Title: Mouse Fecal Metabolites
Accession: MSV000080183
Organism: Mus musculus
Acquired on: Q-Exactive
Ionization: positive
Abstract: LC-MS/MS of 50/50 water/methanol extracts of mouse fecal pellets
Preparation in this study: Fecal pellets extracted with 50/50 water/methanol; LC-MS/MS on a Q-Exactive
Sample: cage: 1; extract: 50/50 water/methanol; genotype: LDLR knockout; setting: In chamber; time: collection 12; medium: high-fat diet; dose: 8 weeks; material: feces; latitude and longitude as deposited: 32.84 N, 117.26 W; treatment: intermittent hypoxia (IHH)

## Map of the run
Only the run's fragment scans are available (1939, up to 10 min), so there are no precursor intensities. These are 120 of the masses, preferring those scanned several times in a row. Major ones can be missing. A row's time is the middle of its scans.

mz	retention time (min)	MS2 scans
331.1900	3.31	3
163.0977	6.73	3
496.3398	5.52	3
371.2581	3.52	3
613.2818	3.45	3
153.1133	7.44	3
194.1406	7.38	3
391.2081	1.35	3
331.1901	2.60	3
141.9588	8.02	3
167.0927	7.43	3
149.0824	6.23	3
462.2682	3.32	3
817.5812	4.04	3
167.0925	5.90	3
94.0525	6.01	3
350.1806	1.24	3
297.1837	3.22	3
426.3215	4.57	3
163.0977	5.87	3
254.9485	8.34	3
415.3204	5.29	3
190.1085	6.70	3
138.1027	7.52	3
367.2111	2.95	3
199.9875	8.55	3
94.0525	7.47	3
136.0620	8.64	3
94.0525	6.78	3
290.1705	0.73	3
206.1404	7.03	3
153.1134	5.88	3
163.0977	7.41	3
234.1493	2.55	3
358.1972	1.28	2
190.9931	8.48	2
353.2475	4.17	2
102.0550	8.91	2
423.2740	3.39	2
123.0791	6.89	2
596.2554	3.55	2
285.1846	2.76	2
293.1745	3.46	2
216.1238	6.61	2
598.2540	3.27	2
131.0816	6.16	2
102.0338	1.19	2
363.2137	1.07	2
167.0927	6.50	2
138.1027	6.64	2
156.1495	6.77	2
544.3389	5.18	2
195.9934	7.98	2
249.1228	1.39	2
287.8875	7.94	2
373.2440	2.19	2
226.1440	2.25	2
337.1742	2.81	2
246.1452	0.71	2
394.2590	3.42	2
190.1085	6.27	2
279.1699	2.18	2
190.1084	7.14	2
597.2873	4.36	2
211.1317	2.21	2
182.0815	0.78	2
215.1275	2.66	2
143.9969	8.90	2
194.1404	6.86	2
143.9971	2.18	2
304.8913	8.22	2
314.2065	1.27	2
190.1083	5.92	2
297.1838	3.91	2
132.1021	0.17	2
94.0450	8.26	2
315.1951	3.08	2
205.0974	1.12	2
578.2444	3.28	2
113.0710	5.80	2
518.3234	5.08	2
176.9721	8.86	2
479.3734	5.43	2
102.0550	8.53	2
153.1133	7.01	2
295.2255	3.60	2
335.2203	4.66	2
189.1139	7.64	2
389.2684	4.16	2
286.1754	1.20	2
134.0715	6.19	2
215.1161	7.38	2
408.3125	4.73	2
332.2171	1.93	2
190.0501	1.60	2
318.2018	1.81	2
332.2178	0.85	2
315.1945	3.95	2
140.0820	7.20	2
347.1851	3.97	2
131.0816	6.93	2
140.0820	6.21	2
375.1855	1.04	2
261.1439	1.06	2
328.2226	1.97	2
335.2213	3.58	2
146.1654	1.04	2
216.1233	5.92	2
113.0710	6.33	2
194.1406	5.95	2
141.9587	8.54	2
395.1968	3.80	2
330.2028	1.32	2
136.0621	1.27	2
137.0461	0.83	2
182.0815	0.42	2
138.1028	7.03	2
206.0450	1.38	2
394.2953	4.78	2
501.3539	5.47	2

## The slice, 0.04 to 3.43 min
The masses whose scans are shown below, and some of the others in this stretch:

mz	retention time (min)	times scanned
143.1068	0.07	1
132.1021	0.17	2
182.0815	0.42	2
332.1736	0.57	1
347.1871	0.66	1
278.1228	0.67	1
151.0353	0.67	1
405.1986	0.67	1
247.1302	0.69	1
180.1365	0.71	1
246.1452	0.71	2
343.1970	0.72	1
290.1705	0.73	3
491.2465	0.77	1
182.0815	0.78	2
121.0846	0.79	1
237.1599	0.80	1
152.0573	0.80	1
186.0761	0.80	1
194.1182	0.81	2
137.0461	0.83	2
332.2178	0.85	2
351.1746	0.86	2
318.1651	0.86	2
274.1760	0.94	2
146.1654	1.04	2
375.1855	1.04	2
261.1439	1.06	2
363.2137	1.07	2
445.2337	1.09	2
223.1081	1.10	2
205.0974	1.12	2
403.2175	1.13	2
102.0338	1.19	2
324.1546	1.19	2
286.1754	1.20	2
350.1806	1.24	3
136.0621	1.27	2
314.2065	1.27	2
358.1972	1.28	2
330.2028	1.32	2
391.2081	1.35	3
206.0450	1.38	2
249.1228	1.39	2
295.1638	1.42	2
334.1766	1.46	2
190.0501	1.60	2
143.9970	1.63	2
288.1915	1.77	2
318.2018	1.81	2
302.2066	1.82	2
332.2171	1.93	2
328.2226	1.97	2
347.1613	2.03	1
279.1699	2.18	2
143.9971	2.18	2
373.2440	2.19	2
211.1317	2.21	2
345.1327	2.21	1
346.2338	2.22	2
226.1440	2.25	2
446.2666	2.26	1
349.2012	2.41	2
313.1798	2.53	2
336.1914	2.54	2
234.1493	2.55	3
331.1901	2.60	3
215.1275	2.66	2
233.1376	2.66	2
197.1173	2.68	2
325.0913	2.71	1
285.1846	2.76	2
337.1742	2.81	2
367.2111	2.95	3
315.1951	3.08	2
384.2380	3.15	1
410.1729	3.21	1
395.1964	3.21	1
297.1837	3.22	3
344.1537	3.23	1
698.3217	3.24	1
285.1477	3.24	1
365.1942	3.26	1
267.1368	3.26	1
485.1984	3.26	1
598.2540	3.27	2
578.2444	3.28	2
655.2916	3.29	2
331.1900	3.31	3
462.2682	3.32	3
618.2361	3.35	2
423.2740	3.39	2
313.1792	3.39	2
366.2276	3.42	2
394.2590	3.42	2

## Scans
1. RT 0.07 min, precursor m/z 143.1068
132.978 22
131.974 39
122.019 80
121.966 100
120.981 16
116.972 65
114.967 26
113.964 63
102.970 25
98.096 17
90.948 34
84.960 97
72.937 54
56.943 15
By mass alone: 98.096 C6H12N+.

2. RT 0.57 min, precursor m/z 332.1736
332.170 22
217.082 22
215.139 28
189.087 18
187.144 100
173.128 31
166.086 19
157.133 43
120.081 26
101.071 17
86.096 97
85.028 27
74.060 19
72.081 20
By mass alone: 120.081 C8H10N+, 101.071 C4H9N2O+, 86.096 C5H12N+, 85.028 C4H5O2+, 74.060 C3H8NO+, 72.081 C4H10N+.

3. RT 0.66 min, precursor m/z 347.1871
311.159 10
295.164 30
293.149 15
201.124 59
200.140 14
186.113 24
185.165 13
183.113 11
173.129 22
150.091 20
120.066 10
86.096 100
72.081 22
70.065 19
By mass alone: 120.066 C4H10NO3+, 86.096 C5H12N+, 72.081 C4H10N+, 70.065 C4H8N+.

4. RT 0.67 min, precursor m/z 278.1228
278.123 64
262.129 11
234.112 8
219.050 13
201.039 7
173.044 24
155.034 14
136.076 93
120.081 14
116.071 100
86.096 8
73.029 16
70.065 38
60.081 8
Best ion formula, uncertain: C11H20NO7+.
Assigned peaks: 60.081 C3H10N+ | 70.065 C4H8N+ | 73.029 C3H5O2+ | 86.096 C5H12N+ | 116.071 C5H10NO2+ | 120.081 C8H10N+ | 136.076 C8H10NO+ | 173.044 C7H9O5+ | 201.039 C8H9O6+ | 219.050 C8H11O7+ | 278.123 C11H20NO7+ precursor

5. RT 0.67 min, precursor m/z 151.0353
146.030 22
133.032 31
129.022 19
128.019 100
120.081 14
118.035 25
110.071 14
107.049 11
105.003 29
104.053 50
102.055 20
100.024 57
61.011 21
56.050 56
Reads as magnesium adduct ion (MgC5H7N2O2+). This scan alone may not settle the call.

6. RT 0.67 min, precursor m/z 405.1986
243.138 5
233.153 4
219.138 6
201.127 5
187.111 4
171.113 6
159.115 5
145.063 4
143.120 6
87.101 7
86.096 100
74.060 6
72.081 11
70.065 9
C16H29N4O8+; most likely C16H28N4O8 as [M+H]+. No structure assigned. This scan alone may not settle the call.
Assigned peaks: 70.065 C4H8N+ | 72.081 C4H10N+ | 74.060 C3H8NO+ | 86.096 C5H12N+ | 171.113 C8H15N2O2+ | 201.127 C14H17O+ | 219.138 C14H19O2+

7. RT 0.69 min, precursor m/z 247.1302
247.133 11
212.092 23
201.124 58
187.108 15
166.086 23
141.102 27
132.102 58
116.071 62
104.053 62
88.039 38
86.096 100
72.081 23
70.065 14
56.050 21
Tentatively Asp-Ile, CCC(C)C(NC(=O)C(N)CC(=O)O)C(=O)O or a related isomer (C10H18N2O5, [M+H]+). Likely class: Carboxylic acids and derivatives.
Assigned peaks: 56.050 C3H6N+ | 70.065 C4H8N+ | 72.081 C4H10N+ | 86.096 C5H12N+ | 88.039 C3H6NO2+ | 116.071 C5H10NO2+ | 132.102 C6H14NO2+ | 141.102 C7H13N2O+ | 166.086 C9H12NO2+ | 187.108 C8H15N2O3+ | 201.124 C9H17N2O3+ | 212.092 C10H14NO4+

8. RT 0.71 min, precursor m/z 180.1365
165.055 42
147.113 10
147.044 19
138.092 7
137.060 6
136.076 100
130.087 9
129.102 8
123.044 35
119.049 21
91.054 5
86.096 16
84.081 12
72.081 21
Best ion formula, uncertain: C11H18NO+. The call may need more than this one scan.
Assigned peaks: 72.081 C4H10N+ | 84.081 C5H10N+ | 86.096 C5H12N+ | 91.054 C7H7+ | 136.076 C8H10NO+ | 138.092 C8H12NO+

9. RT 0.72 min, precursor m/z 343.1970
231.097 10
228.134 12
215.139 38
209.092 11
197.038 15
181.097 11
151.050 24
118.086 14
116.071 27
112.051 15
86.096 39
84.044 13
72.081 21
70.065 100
Tentatively Leu-Asn-Pro, CC(C)CC(N)C(=O)NC(CC(N)=O)C(=O)N1CCCC1C(=O)O or a related isomer (C15H26N4O5, [M+H]+).
Assigned peaks: 70.065 C4H8N+ | 72.081 C4H10N+ | 84.044 C4H6NO+ | 86.096 C5H12N+ | 112.051 C4H6N3O+ | 116.071 C5H10NO2+ | 118.086 C5H12NO2+ | 151.050 C7H7N2O2+ | 181.097 C9H13N2O2+ | 209.092 C10H13N2O3+ | 215.139 C10H19N2O3+ | 228.134 C10H18N3O3+ | 231.097 C9H15N2O5+
Structure candidates for C15H26N4O5 [M+H]+, most likely first: Leu-Asn-Pro, CC(C)CC(N)C(=O)NC(CC(N)=O)C(=O)N1CCCC1C(=O)O: 12% | Ile-Asn-Pro, CCC(C)C(N)C(=O)NC(CC(N)=O)C(=O)N1CCCC1C(=O)O: 6% | other: 82%

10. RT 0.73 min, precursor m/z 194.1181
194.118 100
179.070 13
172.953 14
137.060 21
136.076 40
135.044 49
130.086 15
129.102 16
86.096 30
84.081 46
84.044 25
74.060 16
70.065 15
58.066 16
C11H16NO2+; most likely C11H15NO2 as [M+H]+. No structure assigned.
Assigned peaks: 58.066 C3H8N+ | 70.065 C4H8N+ | 74.060 C3H8NO+ | 84.044 C4H6NO+ | 84.081 C5H10N+ | 86.096 C5H12N+ | 130.086 C6H12NO2+ | 135.044 C8H7O2+ | 136.076 C8H10NO+ | 137.060 C8H9O2+ | 194.118 C11H16NO2+ precursor

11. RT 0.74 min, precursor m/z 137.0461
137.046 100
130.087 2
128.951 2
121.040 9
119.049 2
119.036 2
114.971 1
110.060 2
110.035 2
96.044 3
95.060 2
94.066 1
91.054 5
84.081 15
C5H5N4O+; most likely C5H4N4O as [M+H]+. No structure assigned.

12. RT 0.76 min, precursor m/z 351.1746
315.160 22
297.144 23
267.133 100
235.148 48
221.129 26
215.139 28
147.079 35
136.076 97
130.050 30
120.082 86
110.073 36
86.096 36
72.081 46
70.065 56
C14H27N2O8+; most likely C14H26N2O8 as [M+H]+. No structure assigned.
Assigned peaks: 70.065 C4H8N+ | 72.081 C4H10N+ | 86.096 C5H12N+ | 130.050 C5H8NO3+ | 136.076 C8H10NO+ | 215.139 C10H19N2O3+ | 221.129 C12H17N2O2+ | 267.133 C13H19N2O4+ | 297.144 C14H21N2O5+

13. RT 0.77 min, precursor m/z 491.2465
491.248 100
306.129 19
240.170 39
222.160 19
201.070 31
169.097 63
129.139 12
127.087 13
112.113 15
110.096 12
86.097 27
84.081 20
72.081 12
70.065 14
By mass alone: 129.139 C7H17N2+, 112.113 C7H14N+, 110.096 C7H12N+, 86.097 C5H12N+, 84.081 C5H10N+, 72.081 C4H10N+, 70.065 C4H8N+.

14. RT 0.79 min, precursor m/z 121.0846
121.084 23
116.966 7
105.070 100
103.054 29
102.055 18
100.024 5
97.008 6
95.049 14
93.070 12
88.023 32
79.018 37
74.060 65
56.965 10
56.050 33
By mass alone: 74.060 C3H8NO+.

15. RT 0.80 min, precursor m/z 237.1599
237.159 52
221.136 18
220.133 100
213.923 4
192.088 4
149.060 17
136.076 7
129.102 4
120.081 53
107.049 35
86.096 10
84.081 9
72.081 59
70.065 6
[M+H]+ of C13H20N2O2; best candidate, uncertain: N-(4-aminobutyl)-3-(4-hydroxyphenyl)propanimidic acid, NCCCCNC(=O)CCc1ccc(O)cc1.
Assigned peaks: 70.065 C4H8N+ | 72.081 C4H10N+ | 84.081 C5H10N+ | 86.096 C5H12N+ | 107.049 C7H7O+ | 120.081 C8H10N+ | 129.102 C6H13N2O+ | 136.076 C8H10NO+ | 149.060 C9H9O2+ | 220.133 C13H18NO2+ | 237.159 C13H21N2O2+ precursor
Structure candidates for C13H20N2O2 [M+H]+, most likely first: N-(4-aminobutyl)-3-(4-hydroxyphenyl)propanimidic acid, NCCCCNC(=O)CCc1ccc(O)cc1: 64% | N-(4-aminobutyl)-3-(2-hydroxyphenyl)propanamide, NCCCCNC(=O)CCc1ccccc1O: 5% | other: 31%

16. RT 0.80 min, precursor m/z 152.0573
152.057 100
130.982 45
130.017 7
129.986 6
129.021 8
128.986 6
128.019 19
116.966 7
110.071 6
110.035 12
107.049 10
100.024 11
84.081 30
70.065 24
Composition C5H6N5O+; not identified further. Much of the strong signal is not assigned to this ion.

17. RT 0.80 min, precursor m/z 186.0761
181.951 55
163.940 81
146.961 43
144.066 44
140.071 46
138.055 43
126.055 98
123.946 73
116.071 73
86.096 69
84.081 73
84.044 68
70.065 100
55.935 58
C8H12NO4+; most likely C8H11NO4 as [M+H]+. No structure assigned. This scan alone may not settle the call.
Assigned peaks: 70.065 C4H8N+ | 84.044 C4H6NO+ | 84.081 C5H10N+ | 86.096 C5H12N+ | 116.071 C5H10NO2+ | 126.055 C6H8NO2+ | 138.055 C7H8NO2+ | 140.071 C7H10NO2+ | 144.066 C6H10NO3+

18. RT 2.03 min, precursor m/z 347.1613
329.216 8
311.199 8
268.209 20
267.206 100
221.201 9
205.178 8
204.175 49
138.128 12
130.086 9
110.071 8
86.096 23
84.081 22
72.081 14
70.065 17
Losses from the precursor: SO3 to 267.206. By mass alone: 138.128 C9H16N+, 86.096 C5H12N+, 84.081 C5H10N+, 72.081 C4H10N+, 70.065 C4H8N+.

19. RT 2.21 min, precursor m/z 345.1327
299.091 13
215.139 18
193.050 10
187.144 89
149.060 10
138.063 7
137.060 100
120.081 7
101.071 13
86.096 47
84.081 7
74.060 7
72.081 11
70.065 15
Losses from the precursor: C2H6O to 299.091. By mass alone: 120.081 C8H10N+, 101.071 C4H9N2O+, 86.096 C5H12N+, 84.081 C5H10N+, 74.060 C3H8NO+, 72.081 C4H10N+, 70.065 C4H8N+.

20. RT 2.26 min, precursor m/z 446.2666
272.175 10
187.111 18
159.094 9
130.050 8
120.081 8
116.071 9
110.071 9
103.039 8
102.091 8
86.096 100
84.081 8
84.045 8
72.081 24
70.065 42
Best ion formula, uncertain: C20H37N4O7+. The selected precursor is its M+1 isotope peak.

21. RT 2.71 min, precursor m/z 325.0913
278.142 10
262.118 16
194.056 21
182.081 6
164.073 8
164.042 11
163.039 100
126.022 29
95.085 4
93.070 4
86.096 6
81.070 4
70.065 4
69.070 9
Likely Caffeic acid hexoside, O=C(C=Cc1ccc(O)c(O)c1)OC1OC(CO)C(O)C(O)C1O or a close isomer (C15H18O9, [M+H-H2O]+). This scan alone may not settle the call.
Assigned peaks: 69.070 C5H9+ | 81.070 C6H9+ | 163.039 C9H7O3+
Structure candidates for C15H18O9 [M+H-H2O]+, most likely first: Caffeic acid hexoside, O=C(C=Cc1ccc(O)c(O)c1)OC1OC(CO)C(O)C(O)C1O: 16% | O=C(C=Cc1ccc(O)c(O)c1)OC1C(O)OC(CO)C(O)C1O: 4% | O=CC(OC(=O)C=Cc1ccc(O)c(O)c1)C(O)C(O)C(O)CO: 3% | other: 77%

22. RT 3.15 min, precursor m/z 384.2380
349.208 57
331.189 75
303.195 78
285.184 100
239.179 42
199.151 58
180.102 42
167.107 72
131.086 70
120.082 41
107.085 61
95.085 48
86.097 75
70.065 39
Composition C20H34NO6+; not identified further.
Assigned peaks: 95.085 C7H11+ | 107.085 C8H11+ | 131.086 C10H11+ | 167.107 C10H15O2+ | 180.102 C10H14NO2+ | 239.179 C18H23+ | 285.184 C19H25O2+ | 303.195 C19H27O3+ | 331.189 C20H27O4+

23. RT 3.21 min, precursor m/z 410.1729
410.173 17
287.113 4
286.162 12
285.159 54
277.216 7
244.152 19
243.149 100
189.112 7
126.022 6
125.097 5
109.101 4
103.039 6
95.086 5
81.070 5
Best ion formula, uncertain: C19H28N3O5S+.
Assigned peaks: 81.070 C6H9+ | 95.086 C7H11+ | 103.039 C4H7O3+ | 109.101 C8H13+ | 125.097 C8H13O+ | 126.022 C2H8NO3S+ | 189.112 C9H17O4+ | 243.149 C15H19N2O+ | 285.159 C17H21N2O2+ | 410.173 C19H28N3O5S+ precursor

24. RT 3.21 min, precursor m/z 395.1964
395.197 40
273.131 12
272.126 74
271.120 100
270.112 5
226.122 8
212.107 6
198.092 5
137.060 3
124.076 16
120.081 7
Best ion formula, uncertain: C23H27N2O4+.
Assigned peaks: 120.081 C8H10N+ | 124.076 C7H10NO+ | 198.092 C13H12NO+ | 212.107 C14H14NO+ | 226.122 C15H16NO+ | 270.112 C16H16NO3+ | 272.126 C16H18NO3+ | 395.197 C23H27N2O4+ precursor

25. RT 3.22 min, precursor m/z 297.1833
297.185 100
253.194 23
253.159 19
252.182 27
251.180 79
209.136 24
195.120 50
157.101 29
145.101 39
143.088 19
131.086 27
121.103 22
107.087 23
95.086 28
Composition C20H25O2+; not identified further.
Assigned peaks: 95.086 C7H11+ | 107.087 C8H11+ | 131.086 C10H11+ | 145.101 C11H13+ | 157.101 C12H13+ | 251.180 C19H23+ | 253.159 C18H21O+ | 253.194 C19H25+ | 297.185 C20H25O2+ precursor

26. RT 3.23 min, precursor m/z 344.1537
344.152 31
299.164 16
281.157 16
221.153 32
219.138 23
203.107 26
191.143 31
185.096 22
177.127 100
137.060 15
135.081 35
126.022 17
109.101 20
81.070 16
Best ion formula, uncertain: C16H26NO5S+. This scan alone may not settle the call.
Assigned peaks: 81.070 C6H9+ | 109.101 C8H13+ | 126.022 C2H8NO3S+ | 135.081 C9H11O+ | 137.060 C8H9O2+ | 177.127 C12H17O+ | 185.096 C13H13O+ | 191.143 C13H19O+ | 203.107 C13H15O2+ | 219.138 C14H19O2+ | 221.153 C14H21O2+ | 344.152 C16H26NO5S+ precursor

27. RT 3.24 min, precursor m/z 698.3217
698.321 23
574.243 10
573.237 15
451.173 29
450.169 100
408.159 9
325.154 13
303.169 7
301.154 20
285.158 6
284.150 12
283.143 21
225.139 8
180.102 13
C35H48N5O8S+; most likely C35H47N5O8S as [M+H]+. No structure assigned. Likely class: Tetrapyrroles and derivatives.
Assigned peaks: 180.102 C10H14NO2+ | 303.169 C17H23N2O3+ | 573.237 C28H37N4O7S+ | 698.321 C35H48N5O8S+ precursor

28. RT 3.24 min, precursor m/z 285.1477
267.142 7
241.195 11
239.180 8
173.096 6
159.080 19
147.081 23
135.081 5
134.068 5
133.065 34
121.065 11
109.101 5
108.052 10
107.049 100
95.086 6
Composition C18H21O3+; not identified further.
Assigned peaks: 95.086 C7H11+ | 107.049 C7H7O+ | 109.101 C8H13+ | 121.065 C8H9O+ | 133.065 C9H9O+ | 135.081 C9H11O+ | 147.081 C10H11O+ | 159.080 C11H11O+ | 173.096 C12H13O+

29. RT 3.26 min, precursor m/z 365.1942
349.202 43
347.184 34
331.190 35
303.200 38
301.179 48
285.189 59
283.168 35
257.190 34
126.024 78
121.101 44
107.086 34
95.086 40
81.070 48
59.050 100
Composition C20H29O6+; not identified further.
Assigned peaks: 59.050 C3H7O+ | 81.070 C6H9+ | 95.086 C7H11+ | 107.086 C8H11+ | 121.101 C9H13+ | 257.190 C18H25O+ | 283.168 C19H23O2+ | 301.179 C19H25O3+ | 347.184 C20H27O5+

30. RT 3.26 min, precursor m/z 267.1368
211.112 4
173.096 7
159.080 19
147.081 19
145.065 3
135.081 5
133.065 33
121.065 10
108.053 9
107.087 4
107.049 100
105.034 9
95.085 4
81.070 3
C18H19O2+; most likely C18H18O2 as [M+H]+. No structure assigned.
Assigned peaks: 105.034 C7H5O+ | 107.049 C7H7O+ | 121.065 C8H9O+ | 133.065 C9H9O+ | 135.081 C9H11O+ | 147.081 C10H11O+ | 159.080 C11H11O+ | 173.096 C12H13O+
Structure candidates for C18H18O2 [M+H]+, most likely first: 4b,5,6,10b,11,12-hexahydrochrysene-2,8-diol, Oc1ccc2c(c1)CCC1c3ccc(O)cc3CCC21: 8% | Oc1ccc2c(c1)CCC1(C2)Cc2ccc(O)cc2C1: 5% | Oc1ccc2c(c1)CC1(CC2)Cc2ccc(O)cc2C1: 4% | other: 83%

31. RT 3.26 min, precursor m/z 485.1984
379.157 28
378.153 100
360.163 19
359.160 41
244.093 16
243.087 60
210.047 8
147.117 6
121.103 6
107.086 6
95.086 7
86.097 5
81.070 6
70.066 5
By mass alone: 147.117 C11H15+, 107.086 C8H11+, 95.086 C7H11+, 86.097 C5H12N+, 81.070 C6H9+, 70.066 C4H8N+.

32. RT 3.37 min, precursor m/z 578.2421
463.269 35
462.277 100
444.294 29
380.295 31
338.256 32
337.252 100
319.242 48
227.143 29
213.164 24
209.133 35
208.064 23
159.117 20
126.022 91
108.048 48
Best ion formula, uncertain: C26H44NO9S2+. Another ion of the same compound would help confirm this.
Assigned peaks: 108.048 C3H10NOS+ | 126.022 C2H8NO3S+ | 159.117 C12H15+ | 208.064 C7H14NO4S+ | 209.133 C16H17+ | 213.164 C16H21+ | 227.143 C16H19O+ | 319.242 C24H31+ | 337.252 C24H33O+ | 380.295 C23H42NOS+ | 444.294 C23H42NO7+

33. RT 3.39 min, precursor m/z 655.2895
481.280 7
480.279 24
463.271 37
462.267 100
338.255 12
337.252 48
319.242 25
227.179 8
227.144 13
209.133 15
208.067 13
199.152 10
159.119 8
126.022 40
C28H51N2O11S2+; most likely C28H47NO11S2 as [M+NH4]+. No structure assigned. Likely class: Steroids and steroid derivatives.
Assigned peaks: 126.022 C2H8NO3S+ | 159.119 C9H19S+ | 199.152 C12H23S+ | 227.144 C16H19O+ | 227.179 C17H23+

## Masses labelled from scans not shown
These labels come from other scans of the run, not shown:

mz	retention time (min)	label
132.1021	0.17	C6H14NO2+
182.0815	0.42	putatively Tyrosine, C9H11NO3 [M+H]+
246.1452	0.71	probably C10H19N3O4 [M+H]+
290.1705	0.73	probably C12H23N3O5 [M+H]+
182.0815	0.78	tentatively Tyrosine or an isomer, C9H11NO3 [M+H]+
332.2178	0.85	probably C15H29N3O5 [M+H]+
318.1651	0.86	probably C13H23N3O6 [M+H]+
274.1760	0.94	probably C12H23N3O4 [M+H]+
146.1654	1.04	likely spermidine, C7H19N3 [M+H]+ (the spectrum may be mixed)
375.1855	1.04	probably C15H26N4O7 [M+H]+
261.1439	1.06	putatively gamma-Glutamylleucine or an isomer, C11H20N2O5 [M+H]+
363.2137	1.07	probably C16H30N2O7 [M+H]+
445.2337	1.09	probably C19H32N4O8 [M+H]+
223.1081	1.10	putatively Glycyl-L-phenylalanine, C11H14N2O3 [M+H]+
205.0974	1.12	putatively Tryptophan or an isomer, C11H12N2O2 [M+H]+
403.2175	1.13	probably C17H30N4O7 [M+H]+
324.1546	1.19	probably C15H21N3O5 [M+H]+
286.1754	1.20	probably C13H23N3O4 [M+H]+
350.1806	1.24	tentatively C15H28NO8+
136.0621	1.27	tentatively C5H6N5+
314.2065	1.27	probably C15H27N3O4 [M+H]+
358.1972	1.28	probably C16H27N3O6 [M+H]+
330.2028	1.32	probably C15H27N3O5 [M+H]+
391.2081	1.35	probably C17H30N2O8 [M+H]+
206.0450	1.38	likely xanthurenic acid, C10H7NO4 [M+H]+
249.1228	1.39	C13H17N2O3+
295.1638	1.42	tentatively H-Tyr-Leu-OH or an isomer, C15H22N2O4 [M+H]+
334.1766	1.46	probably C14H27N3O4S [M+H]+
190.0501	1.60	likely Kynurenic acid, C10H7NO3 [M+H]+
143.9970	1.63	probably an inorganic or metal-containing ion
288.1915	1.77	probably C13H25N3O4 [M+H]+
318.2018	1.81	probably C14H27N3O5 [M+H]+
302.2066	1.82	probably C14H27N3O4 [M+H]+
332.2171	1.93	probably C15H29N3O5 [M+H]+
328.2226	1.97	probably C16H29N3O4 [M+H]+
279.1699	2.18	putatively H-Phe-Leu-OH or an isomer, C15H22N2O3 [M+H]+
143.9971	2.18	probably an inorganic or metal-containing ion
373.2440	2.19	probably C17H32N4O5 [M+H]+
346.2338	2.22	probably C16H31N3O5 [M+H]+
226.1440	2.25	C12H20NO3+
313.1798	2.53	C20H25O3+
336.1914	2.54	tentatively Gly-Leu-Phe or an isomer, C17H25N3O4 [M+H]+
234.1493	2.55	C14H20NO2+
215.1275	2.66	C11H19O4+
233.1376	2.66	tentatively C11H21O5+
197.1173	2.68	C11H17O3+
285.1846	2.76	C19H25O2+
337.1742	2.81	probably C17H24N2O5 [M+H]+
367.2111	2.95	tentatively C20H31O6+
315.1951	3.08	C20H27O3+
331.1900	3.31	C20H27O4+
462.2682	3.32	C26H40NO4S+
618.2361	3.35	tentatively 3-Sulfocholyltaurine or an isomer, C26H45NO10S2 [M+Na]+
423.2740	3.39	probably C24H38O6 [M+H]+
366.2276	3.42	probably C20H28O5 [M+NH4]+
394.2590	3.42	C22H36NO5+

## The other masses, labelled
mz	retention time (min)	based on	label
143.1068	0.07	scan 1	unknown
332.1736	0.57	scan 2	unknown
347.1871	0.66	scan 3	unknown
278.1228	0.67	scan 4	tentatively C11H20NO7+
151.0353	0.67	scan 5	probably a magnesium adduct ion
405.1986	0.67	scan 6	probably C16H28N4O8 [M+H]+
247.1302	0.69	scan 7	tentatively Asp-Ile or an isomer, C10H18N2O5 [M+H]+
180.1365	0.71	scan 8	tentatively C11H18NO+
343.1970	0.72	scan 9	tentatively Leu-Asn-Pro or an isomer, C15H26N4O5 [M+H]+
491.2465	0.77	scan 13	unknown
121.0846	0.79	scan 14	unknown
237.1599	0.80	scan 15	tentatively N-(4-aminobutyl)-3-(4-hydroxyphenyl)propanimidic acid, C13H20N2O2 [M+H]+
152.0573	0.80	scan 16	probably C5H6N5O+ (the spectrum may be mixed)
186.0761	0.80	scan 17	probably C8H11NO4 [M+H]+
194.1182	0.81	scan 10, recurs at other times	probably C11H15NO2 [M+H]+ (perhaps background, or a peak's tail)
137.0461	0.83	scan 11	probably C5H4N4O [M+H]+
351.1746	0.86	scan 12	probably C14H26N2O8 [M+H]+
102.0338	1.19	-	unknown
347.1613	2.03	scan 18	unknown
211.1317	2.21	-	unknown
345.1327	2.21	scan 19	unknown
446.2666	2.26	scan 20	perhaps an isotope peak of C20H37N4O7+
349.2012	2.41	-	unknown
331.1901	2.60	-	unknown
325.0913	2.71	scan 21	likely Caffeic acid hexoside or an isomer, C15H18O9 [M+H-H2O]+
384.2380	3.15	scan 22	C20H34NO6+
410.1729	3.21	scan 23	tentatively C19H28N3O5S+
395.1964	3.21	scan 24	tentatively C23H27N2O4+
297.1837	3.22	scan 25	C20H25O2+
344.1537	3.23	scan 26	tentatively C16H26NO5S+
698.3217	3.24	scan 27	probably C35H47N5O8S [M+H]+
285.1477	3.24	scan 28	C18H21O3+
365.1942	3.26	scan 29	C20H29O6+
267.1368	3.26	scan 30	probably C18H18O2 [M+H]+
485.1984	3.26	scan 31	unknown
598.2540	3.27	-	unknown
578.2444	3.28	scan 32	tentatively C26H44NO9S2+
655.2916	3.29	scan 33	probably C28H47NO11S2 [M+NH4]+
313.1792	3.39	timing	probably [M+H-2H2O]+ of the molecule that gives 366.2276 (C20H28O5)

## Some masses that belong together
- At 3.42 min, 2 masses probably come from one molecule, C20H28O5: 366.2276 [M+NH4]+ and 313.1792 [M+H-2H2O]+.